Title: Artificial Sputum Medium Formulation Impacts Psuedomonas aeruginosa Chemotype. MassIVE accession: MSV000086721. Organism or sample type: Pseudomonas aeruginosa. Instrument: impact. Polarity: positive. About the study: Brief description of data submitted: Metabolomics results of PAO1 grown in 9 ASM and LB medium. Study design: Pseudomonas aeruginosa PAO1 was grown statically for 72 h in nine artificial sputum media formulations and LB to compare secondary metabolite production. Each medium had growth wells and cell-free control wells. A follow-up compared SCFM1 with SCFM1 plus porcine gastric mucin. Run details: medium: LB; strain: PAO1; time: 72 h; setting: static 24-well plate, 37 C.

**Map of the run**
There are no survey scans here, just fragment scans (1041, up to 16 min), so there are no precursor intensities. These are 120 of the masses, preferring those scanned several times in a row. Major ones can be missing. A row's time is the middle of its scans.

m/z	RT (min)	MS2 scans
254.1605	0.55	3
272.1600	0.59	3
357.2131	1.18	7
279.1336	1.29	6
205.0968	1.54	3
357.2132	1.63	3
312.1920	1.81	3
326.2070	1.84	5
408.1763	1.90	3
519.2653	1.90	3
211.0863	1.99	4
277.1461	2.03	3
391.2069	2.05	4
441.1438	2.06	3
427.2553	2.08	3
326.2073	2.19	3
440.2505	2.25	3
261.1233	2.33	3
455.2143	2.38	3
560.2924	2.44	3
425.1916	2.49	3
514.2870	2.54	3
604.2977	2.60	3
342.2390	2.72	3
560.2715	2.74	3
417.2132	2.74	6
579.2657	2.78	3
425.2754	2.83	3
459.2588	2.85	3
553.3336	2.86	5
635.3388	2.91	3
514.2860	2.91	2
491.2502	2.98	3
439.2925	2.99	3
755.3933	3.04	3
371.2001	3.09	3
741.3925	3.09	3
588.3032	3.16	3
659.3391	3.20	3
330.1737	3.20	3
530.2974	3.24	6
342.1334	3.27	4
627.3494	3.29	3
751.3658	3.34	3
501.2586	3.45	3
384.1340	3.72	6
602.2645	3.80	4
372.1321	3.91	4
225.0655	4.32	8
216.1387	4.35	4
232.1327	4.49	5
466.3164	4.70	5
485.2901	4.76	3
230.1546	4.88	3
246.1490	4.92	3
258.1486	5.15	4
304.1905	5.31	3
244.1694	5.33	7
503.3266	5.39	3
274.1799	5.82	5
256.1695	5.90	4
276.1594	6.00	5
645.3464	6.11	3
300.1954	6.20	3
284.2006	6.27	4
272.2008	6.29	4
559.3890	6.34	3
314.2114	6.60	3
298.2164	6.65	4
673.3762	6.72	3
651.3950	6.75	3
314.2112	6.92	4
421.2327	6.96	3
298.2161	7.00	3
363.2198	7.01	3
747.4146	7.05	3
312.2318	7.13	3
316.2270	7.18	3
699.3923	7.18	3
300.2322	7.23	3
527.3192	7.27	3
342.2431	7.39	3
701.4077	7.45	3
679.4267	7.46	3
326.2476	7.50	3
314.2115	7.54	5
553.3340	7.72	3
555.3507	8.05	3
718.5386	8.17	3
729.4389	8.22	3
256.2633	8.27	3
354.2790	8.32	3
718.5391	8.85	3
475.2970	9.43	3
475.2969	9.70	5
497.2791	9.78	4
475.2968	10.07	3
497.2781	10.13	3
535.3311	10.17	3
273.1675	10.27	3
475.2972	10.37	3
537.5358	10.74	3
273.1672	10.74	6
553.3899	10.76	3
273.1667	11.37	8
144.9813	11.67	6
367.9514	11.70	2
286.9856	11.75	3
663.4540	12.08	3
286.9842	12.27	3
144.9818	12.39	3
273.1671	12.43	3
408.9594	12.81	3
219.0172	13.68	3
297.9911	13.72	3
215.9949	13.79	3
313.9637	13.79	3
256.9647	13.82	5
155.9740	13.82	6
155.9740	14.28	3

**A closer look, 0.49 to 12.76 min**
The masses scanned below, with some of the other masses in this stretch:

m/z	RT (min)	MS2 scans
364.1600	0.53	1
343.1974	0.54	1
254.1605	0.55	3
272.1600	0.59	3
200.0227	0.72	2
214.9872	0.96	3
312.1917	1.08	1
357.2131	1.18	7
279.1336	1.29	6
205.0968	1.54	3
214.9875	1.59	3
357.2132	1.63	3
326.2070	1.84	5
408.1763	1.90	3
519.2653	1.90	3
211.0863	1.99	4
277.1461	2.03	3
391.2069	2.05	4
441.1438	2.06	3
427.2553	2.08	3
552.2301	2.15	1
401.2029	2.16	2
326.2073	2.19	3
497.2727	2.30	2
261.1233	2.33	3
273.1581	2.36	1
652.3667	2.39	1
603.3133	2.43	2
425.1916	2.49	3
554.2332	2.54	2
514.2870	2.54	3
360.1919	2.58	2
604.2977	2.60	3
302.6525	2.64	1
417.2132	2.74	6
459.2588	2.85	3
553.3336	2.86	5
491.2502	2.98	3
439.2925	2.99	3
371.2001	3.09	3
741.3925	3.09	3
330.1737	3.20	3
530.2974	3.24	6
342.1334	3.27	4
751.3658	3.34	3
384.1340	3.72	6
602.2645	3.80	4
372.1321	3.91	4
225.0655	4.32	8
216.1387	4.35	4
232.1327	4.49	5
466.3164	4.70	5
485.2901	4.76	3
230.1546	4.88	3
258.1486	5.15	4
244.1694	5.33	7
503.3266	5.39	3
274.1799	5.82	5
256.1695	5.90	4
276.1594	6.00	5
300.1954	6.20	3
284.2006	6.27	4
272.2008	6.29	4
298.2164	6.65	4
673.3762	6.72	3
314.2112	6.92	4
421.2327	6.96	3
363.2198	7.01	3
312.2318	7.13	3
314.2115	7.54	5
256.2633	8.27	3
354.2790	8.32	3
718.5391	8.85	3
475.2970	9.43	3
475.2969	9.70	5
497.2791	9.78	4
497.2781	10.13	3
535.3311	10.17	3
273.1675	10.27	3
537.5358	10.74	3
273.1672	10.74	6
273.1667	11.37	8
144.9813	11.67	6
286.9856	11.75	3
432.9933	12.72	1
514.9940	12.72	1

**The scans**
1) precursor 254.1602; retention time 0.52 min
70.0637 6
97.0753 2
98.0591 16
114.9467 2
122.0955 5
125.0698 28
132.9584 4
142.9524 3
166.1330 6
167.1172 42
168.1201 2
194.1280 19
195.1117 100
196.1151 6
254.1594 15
[M+H]+ of C11H19N5O2; a weak lead is Verpacamide A, NC(N)=NCCCC1NC(=O)C2CCCN2C1=O or something close to it. Confidence 0.58.
Peaks: 98.0591: C5H8NO+ (C6H12N4O lost); 122.0955: C8H12N+ (C3H8N4O2 lost); 166.1330: C9H16N3+ (C2H4N2O2 lost); 167.1172: C9H15N2O+ (C2H5N3O lost); 194.1280: C10H16N3O+ (CH4N2O lost); 195.1117: C10H15N2O2+ (CH5N3 lost); 254.1594: C11H20N5O2+ (precursor)

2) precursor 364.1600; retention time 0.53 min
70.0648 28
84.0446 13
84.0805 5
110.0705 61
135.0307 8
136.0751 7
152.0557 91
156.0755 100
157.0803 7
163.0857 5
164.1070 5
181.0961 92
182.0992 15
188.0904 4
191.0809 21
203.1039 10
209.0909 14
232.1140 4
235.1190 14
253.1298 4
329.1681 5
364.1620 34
Ion formula probably C16H22N5O5+. Confidence 0.69.
Candidates for C16H23N5O6 [M+H-H2O]+, with the chance of each: NC(CCC(=O)O)C(=O)N1CCCC1C(=O)NC(Cc1cnc[nH]1)C(=O)O, p=0.49; other, p=0.51
Peaks: 70.0648: C4H8N+; 84.0446: C4H6NO+; 84.0805: C5H10N+; 110.0705: C5H8N3+; 135.0307: C5H3N4O+; 136.0751: C8H10NO+; 156.0755: C6H10N3O2+; 163.0857: C9H11N2O+; 164.1070: C10H14NO+; 181.0961: C9H13N2O2+ (C7H9N3O3 lost); 191.0809: C10H11N2O2+ (C6H11N3O3 lost); 209.0909: C10H13N2O3+ (C6H9N3O2 lost); 235.1190: C11H15N4O2+ (C5H7NO3 lost); 253.1298: C11H17N4O3+ (C5H5NO2 lost); 364.1620: C16H22N5O5+ (precursor)

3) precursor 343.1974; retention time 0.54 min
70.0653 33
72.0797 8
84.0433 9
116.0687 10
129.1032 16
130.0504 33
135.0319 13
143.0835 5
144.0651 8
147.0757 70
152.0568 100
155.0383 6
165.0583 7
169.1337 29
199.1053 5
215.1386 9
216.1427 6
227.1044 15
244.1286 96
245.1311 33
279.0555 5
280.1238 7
Ion formula probably C15H27N4O5+. A better scan would help confirm this. Confidence 0.72.
Candidates for C15H26N4O5 [M+H]+, with the chance of each: Val-Pro-Gln, CC(C)C(N)C(=O)N1CCCC1C(=O)NC(CCC(N)=O)C(=O)O, p=0.30; other, p=0.70
Peaks: 70.0653: C4H8N+; 72.0797: C4H10N+; 130.0504: C5H8NO3+; 135.0319: C7H5NO2+•; 144.0651: C6H10NO3+ (C9H17N3O2 lost); 147.0757: C5H11N2O3+ (C10H16N2O2 lost); 169.1337: C9H17N2O+ (C6H10N2O4 lost); 215.1386: C10H19N2O3+ (C5H8N2O2 lost); 227.1044: C13H13N3O+•; 244.1286: C10H18N3O4+ (C5H9NO lost)

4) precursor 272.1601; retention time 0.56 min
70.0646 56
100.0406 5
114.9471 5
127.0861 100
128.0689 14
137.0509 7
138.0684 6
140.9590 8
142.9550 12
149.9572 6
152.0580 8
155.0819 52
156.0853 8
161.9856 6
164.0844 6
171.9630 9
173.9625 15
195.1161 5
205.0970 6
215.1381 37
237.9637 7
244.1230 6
Likely formula C12H21N3O4 ([M+H]+, ion C12H22N3O4+). Confidence 0.81.
Candidates for C12H21N3O4 [M+H]+, with the chance of each: Gly-Pro-Val, CC(C)C(NC(=O)C1CCCN1C(=O)CN)C(=O)O, p=0.22; CCOC(=O)C(C)NC(=O)C1CCCN1C(=O)CN (in silico), p=0.03; other, p=0.75
Peaks: 70.0646: C4H8N+; 127.0861: C6H11N2O+ (C6H11NO3 lost); 155.0819: C7H11N2O2+ (C5H11NO2 lost); 205.0970: C11H13N2O2+; 215.1381: C10H19N2O3+ (C2H3NO lost)

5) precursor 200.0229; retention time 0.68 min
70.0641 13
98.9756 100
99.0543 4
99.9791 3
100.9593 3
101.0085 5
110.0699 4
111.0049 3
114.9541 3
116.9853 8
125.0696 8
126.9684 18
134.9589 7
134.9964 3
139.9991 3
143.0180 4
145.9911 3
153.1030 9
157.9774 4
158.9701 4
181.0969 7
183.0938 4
Reads as inorganic or metal-containing ion. Confidence 0.80.

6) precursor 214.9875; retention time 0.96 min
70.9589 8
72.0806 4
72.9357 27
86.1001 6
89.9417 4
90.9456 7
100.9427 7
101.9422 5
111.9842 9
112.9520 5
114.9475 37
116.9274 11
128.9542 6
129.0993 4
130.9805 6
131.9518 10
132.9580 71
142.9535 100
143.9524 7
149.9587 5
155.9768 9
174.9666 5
Reads as inorganic or metal-containing ion. Confidence 0.80.

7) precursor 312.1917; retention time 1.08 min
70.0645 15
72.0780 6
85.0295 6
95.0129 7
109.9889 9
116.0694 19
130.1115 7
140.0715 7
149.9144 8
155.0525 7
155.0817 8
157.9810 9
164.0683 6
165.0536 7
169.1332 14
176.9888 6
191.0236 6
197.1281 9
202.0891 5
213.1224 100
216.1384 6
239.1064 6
[M+H]+ of C15H25N3O4; a weak lead is Val-pro-pro, CC(C)C(N)C(=O)N1CCCC1C(=O)N1CCCC1C(=O)O or something close to it. A better scan would help confirm this. Confidence 0.69.
Candidates for C15H25N3O4 [M+H]+, with the chance of each: Val-pro-pro, CC(C)C(N)C(=O)N1CCCC1C(=O)N1CCCC1C(=O)O, p=0.39; Pro-Val-Pro, CC(C)C(NC(=O)C1CCCN1)C(=O)N1CCCC1C(=O)O, p=0.06; CCCC(N)C(=O)N1CCCC1C(=O)N1CCCC1C(=O)O (in silico), p=0.03; other, p=0.52
Peaks: 70.0645: C4H8N+; 95.0129: C5H3O2+; 155.0817: C7H11N2O2+ (C8H15NO2 lost); 165.0536: C9H9O3+ (C6H17N3O lost); 169.1332: C9H17N2O+ (C6H9NO3 lost); 197.1281: C10H17N2O2+ (C5H9NO2 lost); 213.1224: C10H17N2O3+ (C5H9NO lost); 216.1384: C14H18NO+

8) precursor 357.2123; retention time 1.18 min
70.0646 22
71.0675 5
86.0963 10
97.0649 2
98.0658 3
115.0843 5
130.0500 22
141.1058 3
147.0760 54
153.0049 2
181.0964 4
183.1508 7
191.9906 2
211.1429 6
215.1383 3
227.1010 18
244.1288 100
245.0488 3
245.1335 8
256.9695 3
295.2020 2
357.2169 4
[M+H]+ of C16H28N4O5; a weak lead is Ile-Pro-Gln, CCC(C)C(N)C(=O)N1CCCC1C(=O)NC(CCC(N)=O)C(=O)O or something close to it. Confidence 0.53.
Candidates for C16H28N4O5 [M+H]+, with the chance of each: Ile-Pro-Gln, CCC(C)C(N)C(=O)N1CCCC1C(=O)NC(CCC(N)=O)C(=O)O, p=0.38; Leu-Pro-Gln, CC(C)CC(N)C(=O)N1CCCC1C(=O)NC(CCC(N)=O)C(=O)O, p=0.20; other, p=0.42
Peaks: 70.0646: C4H8N+; 86.0963: C5H12N+; 130.0500: C5H8NO3+; 147.0760: C5H11N2O3+; 211.1429: C11H19N2O2+ (C5H10N2O3 lost); 227.1010: C10H15N2O4+ (C6H14N2O lost); 244.1288: C10H18N3O4+ (C6H11NO lost); 357.2169: C16H29N4O5+ (precursor)

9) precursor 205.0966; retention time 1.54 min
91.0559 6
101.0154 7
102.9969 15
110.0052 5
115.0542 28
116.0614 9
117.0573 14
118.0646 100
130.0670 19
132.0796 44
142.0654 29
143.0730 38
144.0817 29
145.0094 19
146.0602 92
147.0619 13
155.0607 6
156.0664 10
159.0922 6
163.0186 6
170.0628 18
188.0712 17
Tentatively Tryptophan, NC(Cc1c[nH]c2ccccc12)C(=O)O (C11H12N2O2, [M+H]+). Confidence 0.70.
Candidates for C11H12N2O2 [M+H]+, with the chance of each: Tryptophan, NC(Cc1c[nH]c2ccccc12)C(=O)O, p=0.70; other, p=0.30
Peaks: 115.0542: C9H7+ (C2H6N2O2 lost); 117.0573: C8H7N+•; 118.0646: C8H8N+ (C3H5NO2 lost); 132.0796: C9H10N+ (C2H3NO2 lost); 142.0654: C10H8N+ (CH5NO2 lost); 143.0730: C10H9N+•; 146.0602: C9H8NO+ (C2H5NO lost); 155.0607: C10H7N2+; 159.0922: C10H11N2+ (CH2O2 lost); 188.0712: C11H10NO2+ (NH3 lost)

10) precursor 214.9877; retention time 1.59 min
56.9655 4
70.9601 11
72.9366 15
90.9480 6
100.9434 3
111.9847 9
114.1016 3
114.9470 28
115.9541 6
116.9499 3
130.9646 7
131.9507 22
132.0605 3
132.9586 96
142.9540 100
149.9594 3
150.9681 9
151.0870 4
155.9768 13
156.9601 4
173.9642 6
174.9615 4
Reads as inorganic or metal-containing ion. Confidence 0.80.

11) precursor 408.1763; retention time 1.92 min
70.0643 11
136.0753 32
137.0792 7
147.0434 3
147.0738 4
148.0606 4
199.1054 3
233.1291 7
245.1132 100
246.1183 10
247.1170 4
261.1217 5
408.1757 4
Likely Tyr-Pro-Glu, NC(Cc1ccc(O)cc1)C(=O)N1CCCC1C(=O)NC(CCC(=O)O)C(=O)O or a close isomer (C19H25N3O7, [M+H]+). Confidence 0.75.
Peaks: 70.0643: C4H8N+; 136.0753: C8H10NO+; 233.1291: C13H17N2O2+ (C6H9NO5 lost); 245.1132: C10H17N2O5+ (C9H9NO2 lost); 261.1217: C14H17N2O3+ (C5H9NO4 lost); 408.1757: C19H26N3O7+ (precursor)

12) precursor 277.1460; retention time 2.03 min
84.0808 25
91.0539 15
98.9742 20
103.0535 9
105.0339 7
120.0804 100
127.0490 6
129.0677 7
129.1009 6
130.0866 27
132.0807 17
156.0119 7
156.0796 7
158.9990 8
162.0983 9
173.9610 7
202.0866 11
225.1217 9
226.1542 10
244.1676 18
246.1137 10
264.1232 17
Ion formula probably C16H22ClN2+. Confidence 0.53.
Candidates for C16H21ClN2 [M+H]+, with the chance of each: ClC=CCN1CC(C2CC2)NCC1c1ccccc1, p=0.32; 1-(2-chloroprop-2-enyl)-5-cyclopropyl-2-phenylpiperazine, C=C(Cl)CN1CC(C2CC2)NCC1c1ccccc1, p=0.12; other, p=0.56
Peaks: 84.0808: C5H10N+ (C11H12ClN lost); 91.0539: C7H7+ (C9H15ClN2 lost); 98.9742: C3ClN2+ (C13H22 lost); 103.0535: C8H7+ (C8H15ClN2 lost); 120.0804: C8H10N+ (C8H12ClN lost); 132.0807: C9H10N+ (C7H12ClN lost); 156.0796: C11H10N+ (C5H12ClN lost)

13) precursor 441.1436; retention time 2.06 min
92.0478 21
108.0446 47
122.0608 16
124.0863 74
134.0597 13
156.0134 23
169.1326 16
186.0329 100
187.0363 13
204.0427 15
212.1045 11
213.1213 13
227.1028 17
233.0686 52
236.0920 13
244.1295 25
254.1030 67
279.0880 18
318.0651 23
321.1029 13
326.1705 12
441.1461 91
[M+H]+ of C18H24N4O7S, probably Cc1cc(C)nc(NS(=O)(=O)c2ccc(NC3OC(CO)C(O)C(O)C3O)cc2)n1. Confidence 0.74.
Candidates for C18H24N4O7S [M+H]+, with the chance of each: Cc1cc(C)nc(NS(=O)(=O)c2ccc(NC3OC(CO)C(O)C(O)C3O)cc2)n1, p=0.74; other, p=0.26
Peaks: 108.0446: C6H6NO+; 122.0608: C7H8NO+; 124.0863: C6H10N3+ (*Nc1nc(C)cc(C)n1); 134.0597: C8H8NO+; 156.0134: C2H6NO7+; 169.1326: C9H17N2O+; 227.1028: C10H15N2O4+; 233.0686: C7H13N4O3S+; 236.0920: C12H14NO4+; 244.1295: C10H18N3O4+ (C8H7NO3S lost); 254.1030: C12H16NO5+ (*c1ccc(NC2OC(CO)C(O)C(O)C2O)cc1); 318.0651: C12H16NO7S+ (*S(=O)(=O)c1ccc(NC2OC(CO)C(O)C(O)C2O)cc1); 326.1705: C15H24N3O5+ (C3HNO2S lost); 441.1461: C18H25N4O7S+ (precursor)

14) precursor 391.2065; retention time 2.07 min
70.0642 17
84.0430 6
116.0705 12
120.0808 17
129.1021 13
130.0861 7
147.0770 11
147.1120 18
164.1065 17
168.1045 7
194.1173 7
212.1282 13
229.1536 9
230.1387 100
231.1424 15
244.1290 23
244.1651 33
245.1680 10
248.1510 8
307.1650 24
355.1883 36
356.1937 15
Likely formula C17H30N2O8 ([M+H]+, ion C17H31N2O8+). A better scan would help confirm this. Confidence 0.90.
Peaks: 70.0642: C4H8N+; 116.0705: C5H10NO2+; 120.0808: C8H10N+; 129.1021: C6H13N2O+; 130.0861: C6H12NO2+; 147.0770: C5H11N2O3+; 147.1120: C6H15N2O2+; 164.1065: C10H14NO+; 194.1173: C11H16NO2+ (C6H15NO6 lost); 212.1282: C11H18NO3+ (C6H13NO5 lost); 229.1536: C11H21N2O3+ (C6H10O5 lost); 230.1387: C11H20NO4+ (C6H11NO4 lost); 307.1650: C16H23N2O4+

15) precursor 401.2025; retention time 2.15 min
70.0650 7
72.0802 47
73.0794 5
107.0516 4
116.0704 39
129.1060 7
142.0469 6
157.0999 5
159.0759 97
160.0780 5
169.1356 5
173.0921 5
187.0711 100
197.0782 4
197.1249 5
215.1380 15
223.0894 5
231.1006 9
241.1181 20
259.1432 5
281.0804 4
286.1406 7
Likely formula C17H28N4O7 ([M+H]+, ion C17H29N4O7+). Confidence 0.78.
Peaks: 70.0650: C4H8N+; 72.0802: C4H10N+; 116.0704: C5H10NO2+; 159.0759: C6H11N2O3+; 173.0921: C7H13N2O3+; 187.0711: C7H11N2O4+; 197.1249: C5H17N4O4+; 215.1380: C10H19N2O3+ (C7H10N2O4 lost); 231.1006: C14H15O3+; 241.1181: C11H17N2O4+ (C6H12N2O3 lost); 259.1432: C15H19N2O2+

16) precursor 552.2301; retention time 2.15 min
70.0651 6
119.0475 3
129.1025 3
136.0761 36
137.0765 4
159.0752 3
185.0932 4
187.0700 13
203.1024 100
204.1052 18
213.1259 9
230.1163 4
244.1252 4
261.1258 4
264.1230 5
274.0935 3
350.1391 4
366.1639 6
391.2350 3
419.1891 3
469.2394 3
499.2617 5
[M+H]+ of C24H33N5O10; a weak lead is CC(NC(=O)C(N)CC(=O)O)C(=O)NC(Cc1ccc(O)cc1)C(=O)N1CCCC1C(=O)NC(CO)C(=O)O or something close to it. Confidence 0.52.
Peaks: 70.0651: C4H8N+; 136.0761: C8H10NO+; 203.1024: C8H15N2O4+; 244.1252: C5H18N5O6+; 366.1639: C17H24N3O6+ (C7H10N2O4 lost)

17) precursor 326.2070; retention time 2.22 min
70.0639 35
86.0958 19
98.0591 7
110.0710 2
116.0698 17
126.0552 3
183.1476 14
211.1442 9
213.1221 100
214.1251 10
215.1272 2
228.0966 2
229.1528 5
[M+H]+ of C16H27N3O4; a weak lead is Ile-Pro-Pro, CCC(C)C(N)C(=O)N1CCCC1C(=O)N1CCCC1C(=O)O or something close to it. Confidence 0.54.
Peaks: 86.0958: C5H12N+; 98.0591: C5H8NO+; 116.0698: C5H10NO2+; 211.1442: C11H19N2O2+ (C5H9NO2 lost); 213.1221: C10H17N2O3+ (C6H11NO lost)

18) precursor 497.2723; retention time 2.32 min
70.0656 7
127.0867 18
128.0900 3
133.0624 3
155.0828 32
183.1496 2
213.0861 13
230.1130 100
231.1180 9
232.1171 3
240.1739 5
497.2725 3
[M+H]+ of C22H36N6O7; a weak lead is CCC(C)C(NC(=O)C1CCCN1C(=O)CN)C(=O)N1CCCC1C(=O)NC(CC(N)=O)C(=O)O or something close to it. Confidence 0.52. Likely class: Polypeptides.
Peaks: 70.0656: C4H8N+; 127.0867: C6H11N2O+; 213.0861: C9H13N2O4+; 230.1130: C9H16N3O4+; 240.1739: C17H22N+; 497.2725: C22H37N6O7+ (precursor)

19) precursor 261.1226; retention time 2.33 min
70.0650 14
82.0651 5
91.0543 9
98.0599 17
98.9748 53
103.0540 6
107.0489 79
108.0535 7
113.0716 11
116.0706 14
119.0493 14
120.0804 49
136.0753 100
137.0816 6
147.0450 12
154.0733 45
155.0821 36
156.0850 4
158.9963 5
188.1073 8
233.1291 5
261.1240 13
Likely cyclo(tyrosyl-prolyl), O=C1NC(Cc2ccc(O)cc2)C(=O)N2CCCC12 or a close isomer (C14H16N2O3, [M+H]+). Confidence 0.87.
Peaks: 70.0650: C4H8N+ (C10H9NO3 lost); 82.0651: C5H8N+ (C9H9NO3 lost); 91.0543: C7H7+ (C7H10N2O3 lost); 98.0599: C5H8NO+ (C9H9NO2 lost); 103.0540: C8H7+ (C6H10N2O3 lost); 107.0489: C7H7O+ (C7H10N2O2 lost); 113.0716: C5H9N2O+ (C9H8O2 lost); 116.0706: C5H10NO2+ (C9H7NO lost); 119.0493: C8H7O+ (C6H10N2O2 lost); 120.0804: C8H10N+ (C6H7NO3 lost); 136.0753: C8H10NO+ (C6H7NO2 lost); 154.0733: C7H10N2O2+•; 155.0821: C7H11N2O2+ (C7H6O lost); 188.1073: C12H14NO+ (C2H3NO2 lost); 233.1291: C13H17N2O2+ (CO lost); 261.1240: C14H17N2O3+ (precursor)

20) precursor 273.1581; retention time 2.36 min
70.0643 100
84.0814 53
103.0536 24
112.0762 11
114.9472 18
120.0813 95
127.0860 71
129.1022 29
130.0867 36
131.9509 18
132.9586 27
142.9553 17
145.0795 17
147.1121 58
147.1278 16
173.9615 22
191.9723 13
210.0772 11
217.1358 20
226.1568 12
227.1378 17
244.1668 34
Candidate ion formulas, none certain: C16H21N2O2+, score 0.12. Low-mass fragments fit 147.1121 C6H15N2O2+, 130.0867 C6H12NO2+, 129.1022 C6H13N2O+, 120.0813 C8H10N+, 112.0762 C6H10NO+, 103.0536 C8H7+, 84.0814 C5H10N+, 70.0643 C4H8N+. Commonly read as 120.0813 (phenylalanine immonium), 84.0814 (lysine or pipecolate immonium), 70.0643 (proline immonium), though other structures fit.

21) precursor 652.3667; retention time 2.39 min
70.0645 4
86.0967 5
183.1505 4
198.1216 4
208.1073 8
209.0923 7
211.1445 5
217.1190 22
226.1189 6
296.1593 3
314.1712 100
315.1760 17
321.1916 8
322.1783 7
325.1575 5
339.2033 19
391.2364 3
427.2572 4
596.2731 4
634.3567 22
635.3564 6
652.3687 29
Likely formula C30H49N7O9 ([M+H]+, ion C30H50N7O9+). Confidence 0.89.
Candidates for C30H49N7O9 [M+H]+, with the chance of each: CC(C)CC(NC(=O)C1CCCN1C(=O)C(N)CCC(N)=O)C(=O)N1CCCC1C(=O)N1CCCC1C(=O)NC(C(=O)O)C(C)O (in silico), p=0.13; other, p=0.87
Peaks: 86.0967: C5H12N+; 208.1073: C10H14N3O2+; 209.0923: C10H13N2O3+; 211.1445: C11H19N2O2+; 226.1189: C10H16N3O3+; 325.1575: C24H21O+; 339.2033: C16H27N4O4+; 427.2572: C25H35N2O4+; 634.3567: C30H48N7O8+ (H2O lost); 652.3687: C30H50N7O9+ (precursor)

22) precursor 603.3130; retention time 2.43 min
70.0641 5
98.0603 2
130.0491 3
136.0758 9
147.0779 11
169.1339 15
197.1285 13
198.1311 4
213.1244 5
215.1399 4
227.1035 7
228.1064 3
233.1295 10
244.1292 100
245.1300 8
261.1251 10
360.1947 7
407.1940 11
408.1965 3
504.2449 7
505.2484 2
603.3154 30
Likely CC(C)C(N)C(=O)N1CCCC1C(=O)NC(Cc1ccc(O)cc1)C(=O)N1CCCC1C(=O)NC(CCC(N)=O)C(=O)O or a close isomer (C29H42N6O8, [M+H]+). Confidence 0.77. Likely class: Polypeptides.
Peaks: 70.0641: C4H8N+; 136.0758: C8H10NO+; 147.0779: C8H9N3+•; 169.1339: C9H17N2O+; 197.1285: C10H17N2O2+; 233.1295: C13H17N2O2+; 244.1292: C10H18N3O4+; 360.1947: C24H26NO2+; 504.2449: C24H34N5O7+ (C5H9NO lost); 603.3154: C29H43N6O8+ (precursor)

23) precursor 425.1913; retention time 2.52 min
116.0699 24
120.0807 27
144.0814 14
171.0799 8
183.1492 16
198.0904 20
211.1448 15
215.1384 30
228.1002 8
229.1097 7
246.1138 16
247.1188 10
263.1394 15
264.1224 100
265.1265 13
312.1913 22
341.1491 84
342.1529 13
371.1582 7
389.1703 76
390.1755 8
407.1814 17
Likely formula C20H28N2O8 ([M+H]+, ion C20H29N2O8+). Confidence 0.71.
Candidates for C20H28N2O8 [M+H]+, with the chance of each: O=C(CNC(Cc1ccccc1)C(=O)N1CCCC1C(=O)O)C(O)C(O)C(O)CO (in silico), p=0.17; other, p=0.83
Peaks: 116.0699: C5H10NO2+; 120.0807: C8H10N+; 144.0814: C10H10N+; 171.0799: C12H11O+; 183.1492: C10H19N2O+; 198.0904: C13H12NO+; 211.1448: C11H19N2O2+; 215.1384: C10H19N2O3+; 228.1002: C14H14NO2+ (C6H15NO6 lost); 246.1138: C17H14N2+•; 263.1394: C14H19N2O3+ (C6H10O5 lost); 264.1224: C14H18NO4+ (C6H11NO4 lost); 312.1913: C17H28O5+•; 341.1491: C19H21N2O4+; 371.1582: C20H23N2O5+ (3 H2O lost); 389.1703: C20H25N2O6+ (2 H2O lost); 407.1814: C20H27N2O7+ (H2O lost)

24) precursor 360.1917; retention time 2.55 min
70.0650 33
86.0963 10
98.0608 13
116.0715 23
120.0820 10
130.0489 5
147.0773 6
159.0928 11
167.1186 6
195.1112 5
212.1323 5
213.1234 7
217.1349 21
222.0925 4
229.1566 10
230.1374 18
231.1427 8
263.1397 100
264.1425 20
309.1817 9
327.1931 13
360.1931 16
[M+H]+ of C19H25N3O4; a weak lead is Pro-Pro-Phe, O=C(O)C(Cc1ccccc1)NC(=O)C1CCCN1C(=O)C1CCCN1 or something close to it. Confidence 0.52.
Candidates for C19H25N3O4 [M+H]+, with the chance of each: Pro-Pro-Phe, O=C(O)C(Cc1ccccc1)NC(=O)C1CCCN1C(=O)C1CCCN1, p=0.44; other, p=0.56
Peaks: 70.0650: C4H8N+; 86.0963: C5H12N+; 98.0608: C5H8NO+; 130.0489: C5H8NO3+; 167.1186: C9H15N2O+ (C10H11NO3 lost); 213.1234: C10H17N2O3+ (C9H9NO lost); 229.1566: C14H19N3+•; 230.1374: C11H20NO4+ (C8H6N2 lost); 263.1397: C14H19N2O3+ (C5H7NO lost); 360.1931: C19H26N3O4+ (precursor)

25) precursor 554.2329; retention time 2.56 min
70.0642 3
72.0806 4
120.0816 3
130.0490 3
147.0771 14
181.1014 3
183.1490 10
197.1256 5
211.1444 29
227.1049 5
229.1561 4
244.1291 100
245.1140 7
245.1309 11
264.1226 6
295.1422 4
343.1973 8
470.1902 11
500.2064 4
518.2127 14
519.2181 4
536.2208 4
Candidate ion formulas, none certain: C25H36N3O11+, score 0.11. Neutral losses: 2 H2O to 518.2127.

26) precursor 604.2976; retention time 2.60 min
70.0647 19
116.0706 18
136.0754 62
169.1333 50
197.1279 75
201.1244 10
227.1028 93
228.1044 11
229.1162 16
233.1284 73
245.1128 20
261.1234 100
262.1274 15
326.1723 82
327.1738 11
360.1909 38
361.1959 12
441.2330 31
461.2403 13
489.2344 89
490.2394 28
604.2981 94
Likely beta-casochemotide-1, CC(C)C(NC(=O)C1CCCN1C(=O)C(N)Cc1ccc(O)cc1)C(=O)NC(CCC(=O)O)C(=O)N1CCCC1C(=O)O or a close isomer (C29H41N5O9, [M+H]+). Confidence 0.74.
Peaks: 70.0647: C4H8N+; 116.0706: C5H10NO2+; 136.0754: C8H10NO+; 169.1333: C9H17N2O+; 197.1279: C10H17N2O2+; 227.1028: C10H15N2O4+; 229.1162: C8H15N5O3+•; 233.1284: C13H17N2O2+; 245.1128: C10H17N2O5+; 261.1234: C14H17N2O3+; 360.1909: C19H26N3O4+; 441.2330: C20H33N4O7+ (C9H9NO2 lost); 489.2344: C24H33N4O7+ (C5H9NO2 lost); 604.2981: C29H42N5O9+ (precursor)

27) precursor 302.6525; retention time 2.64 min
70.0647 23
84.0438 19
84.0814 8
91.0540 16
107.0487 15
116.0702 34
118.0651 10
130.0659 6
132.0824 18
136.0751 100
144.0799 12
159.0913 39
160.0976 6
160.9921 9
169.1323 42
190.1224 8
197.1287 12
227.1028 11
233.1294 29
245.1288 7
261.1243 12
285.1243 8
Low-mass fragments fit 91.0540 C7H7+, 84.0814 C5H10N+, 84.0438 C4H6NO+, 70.0647 C4H8N+. Commonly read as 91.0540 (benzyl or tropylium), 84.0438 (glutamate or glutamine fragment), 70.0647 (proline immonium), though other structures fit.

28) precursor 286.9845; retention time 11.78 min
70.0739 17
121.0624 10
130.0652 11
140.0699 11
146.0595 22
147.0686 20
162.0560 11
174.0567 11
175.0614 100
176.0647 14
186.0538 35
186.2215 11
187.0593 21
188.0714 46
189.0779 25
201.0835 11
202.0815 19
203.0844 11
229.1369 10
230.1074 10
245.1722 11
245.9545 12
No confident match or formula.

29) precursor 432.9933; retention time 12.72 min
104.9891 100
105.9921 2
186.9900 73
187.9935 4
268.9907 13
Candidate ion formulas, none certain: C12H11N4O10P2+, score 0.08.

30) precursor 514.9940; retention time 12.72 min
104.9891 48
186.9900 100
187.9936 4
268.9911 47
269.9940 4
Candidate ion formulas, none certain: C10H17N2O18P2+, score 0.08.

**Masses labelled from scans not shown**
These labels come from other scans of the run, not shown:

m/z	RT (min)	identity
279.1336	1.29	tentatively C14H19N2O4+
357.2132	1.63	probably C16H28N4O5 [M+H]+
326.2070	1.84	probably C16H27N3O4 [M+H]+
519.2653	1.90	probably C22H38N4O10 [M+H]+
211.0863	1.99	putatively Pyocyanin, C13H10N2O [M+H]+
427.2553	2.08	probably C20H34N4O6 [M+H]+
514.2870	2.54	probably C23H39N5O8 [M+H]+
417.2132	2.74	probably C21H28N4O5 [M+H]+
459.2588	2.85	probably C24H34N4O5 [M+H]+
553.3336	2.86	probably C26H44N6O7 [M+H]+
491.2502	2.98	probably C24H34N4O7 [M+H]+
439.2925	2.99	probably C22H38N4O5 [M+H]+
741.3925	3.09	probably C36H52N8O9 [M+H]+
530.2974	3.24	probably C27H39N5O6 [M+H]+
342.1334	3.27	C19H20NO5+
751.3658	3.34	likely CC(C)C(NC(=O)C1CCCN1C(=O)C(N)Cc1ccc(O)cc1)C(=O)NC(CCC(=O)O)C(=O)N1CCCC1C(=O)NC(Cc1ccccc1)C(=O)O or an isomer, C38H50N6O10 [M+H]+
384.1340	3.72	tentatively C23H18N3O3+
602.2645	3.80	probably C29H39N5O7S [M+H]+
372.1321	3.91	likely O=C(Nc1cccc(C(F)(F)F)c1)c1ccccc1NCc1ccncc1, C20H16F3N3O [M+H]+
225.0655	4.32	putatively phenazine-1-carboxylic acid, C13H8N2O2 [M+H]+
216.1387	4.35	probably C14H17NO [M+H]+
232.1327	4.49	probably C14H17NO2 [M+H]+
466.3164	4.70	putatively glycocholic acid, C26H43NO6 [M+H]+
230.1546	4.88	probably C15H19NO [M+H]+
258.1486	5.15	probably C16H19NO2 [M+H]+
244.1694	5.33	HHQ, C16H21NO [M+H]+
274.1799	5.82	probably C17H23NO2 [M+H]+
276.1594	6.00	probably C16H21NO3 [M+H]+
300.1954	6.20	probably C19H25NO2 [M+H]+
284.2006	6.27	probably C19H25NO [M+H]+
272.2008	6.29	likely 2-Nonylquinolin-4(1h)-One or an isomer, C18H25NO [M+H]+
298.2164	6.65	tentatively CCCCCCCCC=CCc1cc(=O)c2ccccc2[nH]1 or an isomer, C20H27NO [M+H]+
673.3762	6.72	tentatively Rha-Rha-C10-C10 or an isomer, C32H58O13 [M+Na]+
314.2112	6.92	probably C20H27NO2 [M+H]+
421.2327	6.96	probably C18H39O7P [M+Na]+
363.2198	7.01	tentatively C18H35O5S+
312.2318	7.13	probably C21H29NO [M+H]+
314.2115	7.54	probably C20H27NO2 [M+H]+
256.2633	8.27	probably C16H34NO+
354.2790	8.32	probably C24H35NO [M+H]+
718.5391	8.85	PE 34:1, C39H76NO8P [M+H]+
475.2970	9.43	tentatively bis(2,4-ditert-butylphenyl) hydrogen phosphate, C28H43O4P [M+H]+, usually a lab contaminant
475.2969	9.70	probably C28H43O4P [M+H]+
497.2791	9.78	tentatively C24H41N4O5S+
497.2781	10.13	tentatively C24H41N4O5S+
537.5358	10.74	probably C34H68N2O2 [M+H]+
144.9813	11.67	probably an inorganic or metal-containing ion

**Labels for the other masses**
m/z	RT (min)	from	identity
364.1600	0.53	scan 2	tentatively C16H22N5O5+
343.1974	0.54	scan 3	tentatively C15H27N4O5+
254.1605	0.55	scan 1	tentatively Verpacamide A or an isomer, C11H19N5O2 [M+H]+
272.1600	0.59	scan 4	probably C12H21N3O4 [M+H]+
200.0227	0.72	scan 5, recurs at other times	probably an inorganic or metal-containing ion (perhaps background, or a peak's tail)
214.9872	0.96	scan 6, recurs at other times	probably an inorganic or metal-containing ion (perhaps background, or a peak's tail)
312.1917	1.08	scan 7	tentatively Val-pro-pro or an isomer, C15H25N3O4 [M+H]+
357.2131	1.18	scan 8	tentatively Ile-Pro-Gln or an isomer, C16H28N4O5 [M+H]+
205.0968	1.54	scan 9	tentatively Tryptophan, C11H12N2O2 [M+H]+
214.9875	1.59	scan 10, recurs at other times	probably an inorganic or metal-containing ion (perhaps background, or a peak's tail)
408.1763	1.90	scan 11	likely Tyr-Pro-Glu or an isomer, C19H25N3O7 [M+H]+
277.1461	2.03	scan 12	tentatively C16H22ClN2+
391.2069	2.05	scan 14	probably C17H30N2O8 [M+H]+
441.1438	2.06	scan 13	likely Cc1cc(C)nc(NS(=O)(=O)c2ccc(NC3OC(CO)C(O)C(O)C3O)cc2)n1, C18H24N4O7S [M+H]+
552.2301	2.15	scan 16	tentatively CC(NC(=O)C(N)CC(=O)O)C(=O)NC(Cc1ccc(O)cc1)C(=O)N1CCCC1C(=O)NC(CO)C(=O)O or an isomer, C24H33N5O10 [M+H]+
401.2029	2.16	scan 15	probably C17H28N4O7 [M+H]+
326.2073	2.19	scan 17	tentatively Ile-Pro-Pro or an isomer, C16H27N3O4 [M+H]+
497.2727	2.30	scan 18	tentatively CCC(C)C(NC(=O)C1CCCN1C(=O)CN)C(=O)N1CCCC1C(=O)NC(CC(N)=O)C(=O)O or an isomer, C22H36N6O7 [M+H]+
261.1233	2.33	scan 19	likely cyclo(tyrosyl-prolyl) or an isomer, C14H16N2O3 [M+H]+
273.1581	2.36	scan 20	unknown
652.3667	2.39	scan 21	probably C30H49N7O9 [M+H]+
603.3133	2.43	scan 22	likely CC(C)C(N)C(=O)N1CCCC1C(=O)NC(Cc1ccc(O)cc1)C(=O)N1CCCC1C(=O)NC(CCC(N)=O)C(=O)O or an isomer, C29H42N6O8 [M+H]+
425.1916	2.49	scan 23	probably C20H28N2O8 [M+H]+
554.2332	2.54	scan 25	unknown
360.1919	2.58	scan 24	tentatively Pro-Pro-Phe or an isomer, C19H25N3O4 [M+H]+
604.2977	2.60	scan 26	likely beta-casochemotide-1 or an isomer, C29H41N5O9 [M+H]+
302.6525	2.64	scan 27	unknown
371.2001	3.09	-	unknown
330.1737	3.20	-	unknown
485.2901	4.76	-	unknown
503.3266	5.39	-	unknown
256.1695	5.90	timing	probably [M+H-H2O]+ of the molecule that gives 274.1799 (C17H23NO2)
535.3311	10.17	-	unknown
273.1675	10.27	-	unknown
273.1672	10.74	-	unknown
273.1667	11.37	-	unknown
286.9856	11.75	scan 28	unknown
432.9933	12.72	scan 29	unknown
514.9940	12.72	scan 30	unknown

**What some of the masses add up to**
- At 5.82 min, 2 masses probably come from one molecule, C17H23NO2: 274.1799 [M+H]+ and 256.1695 [M+H-H2O]+.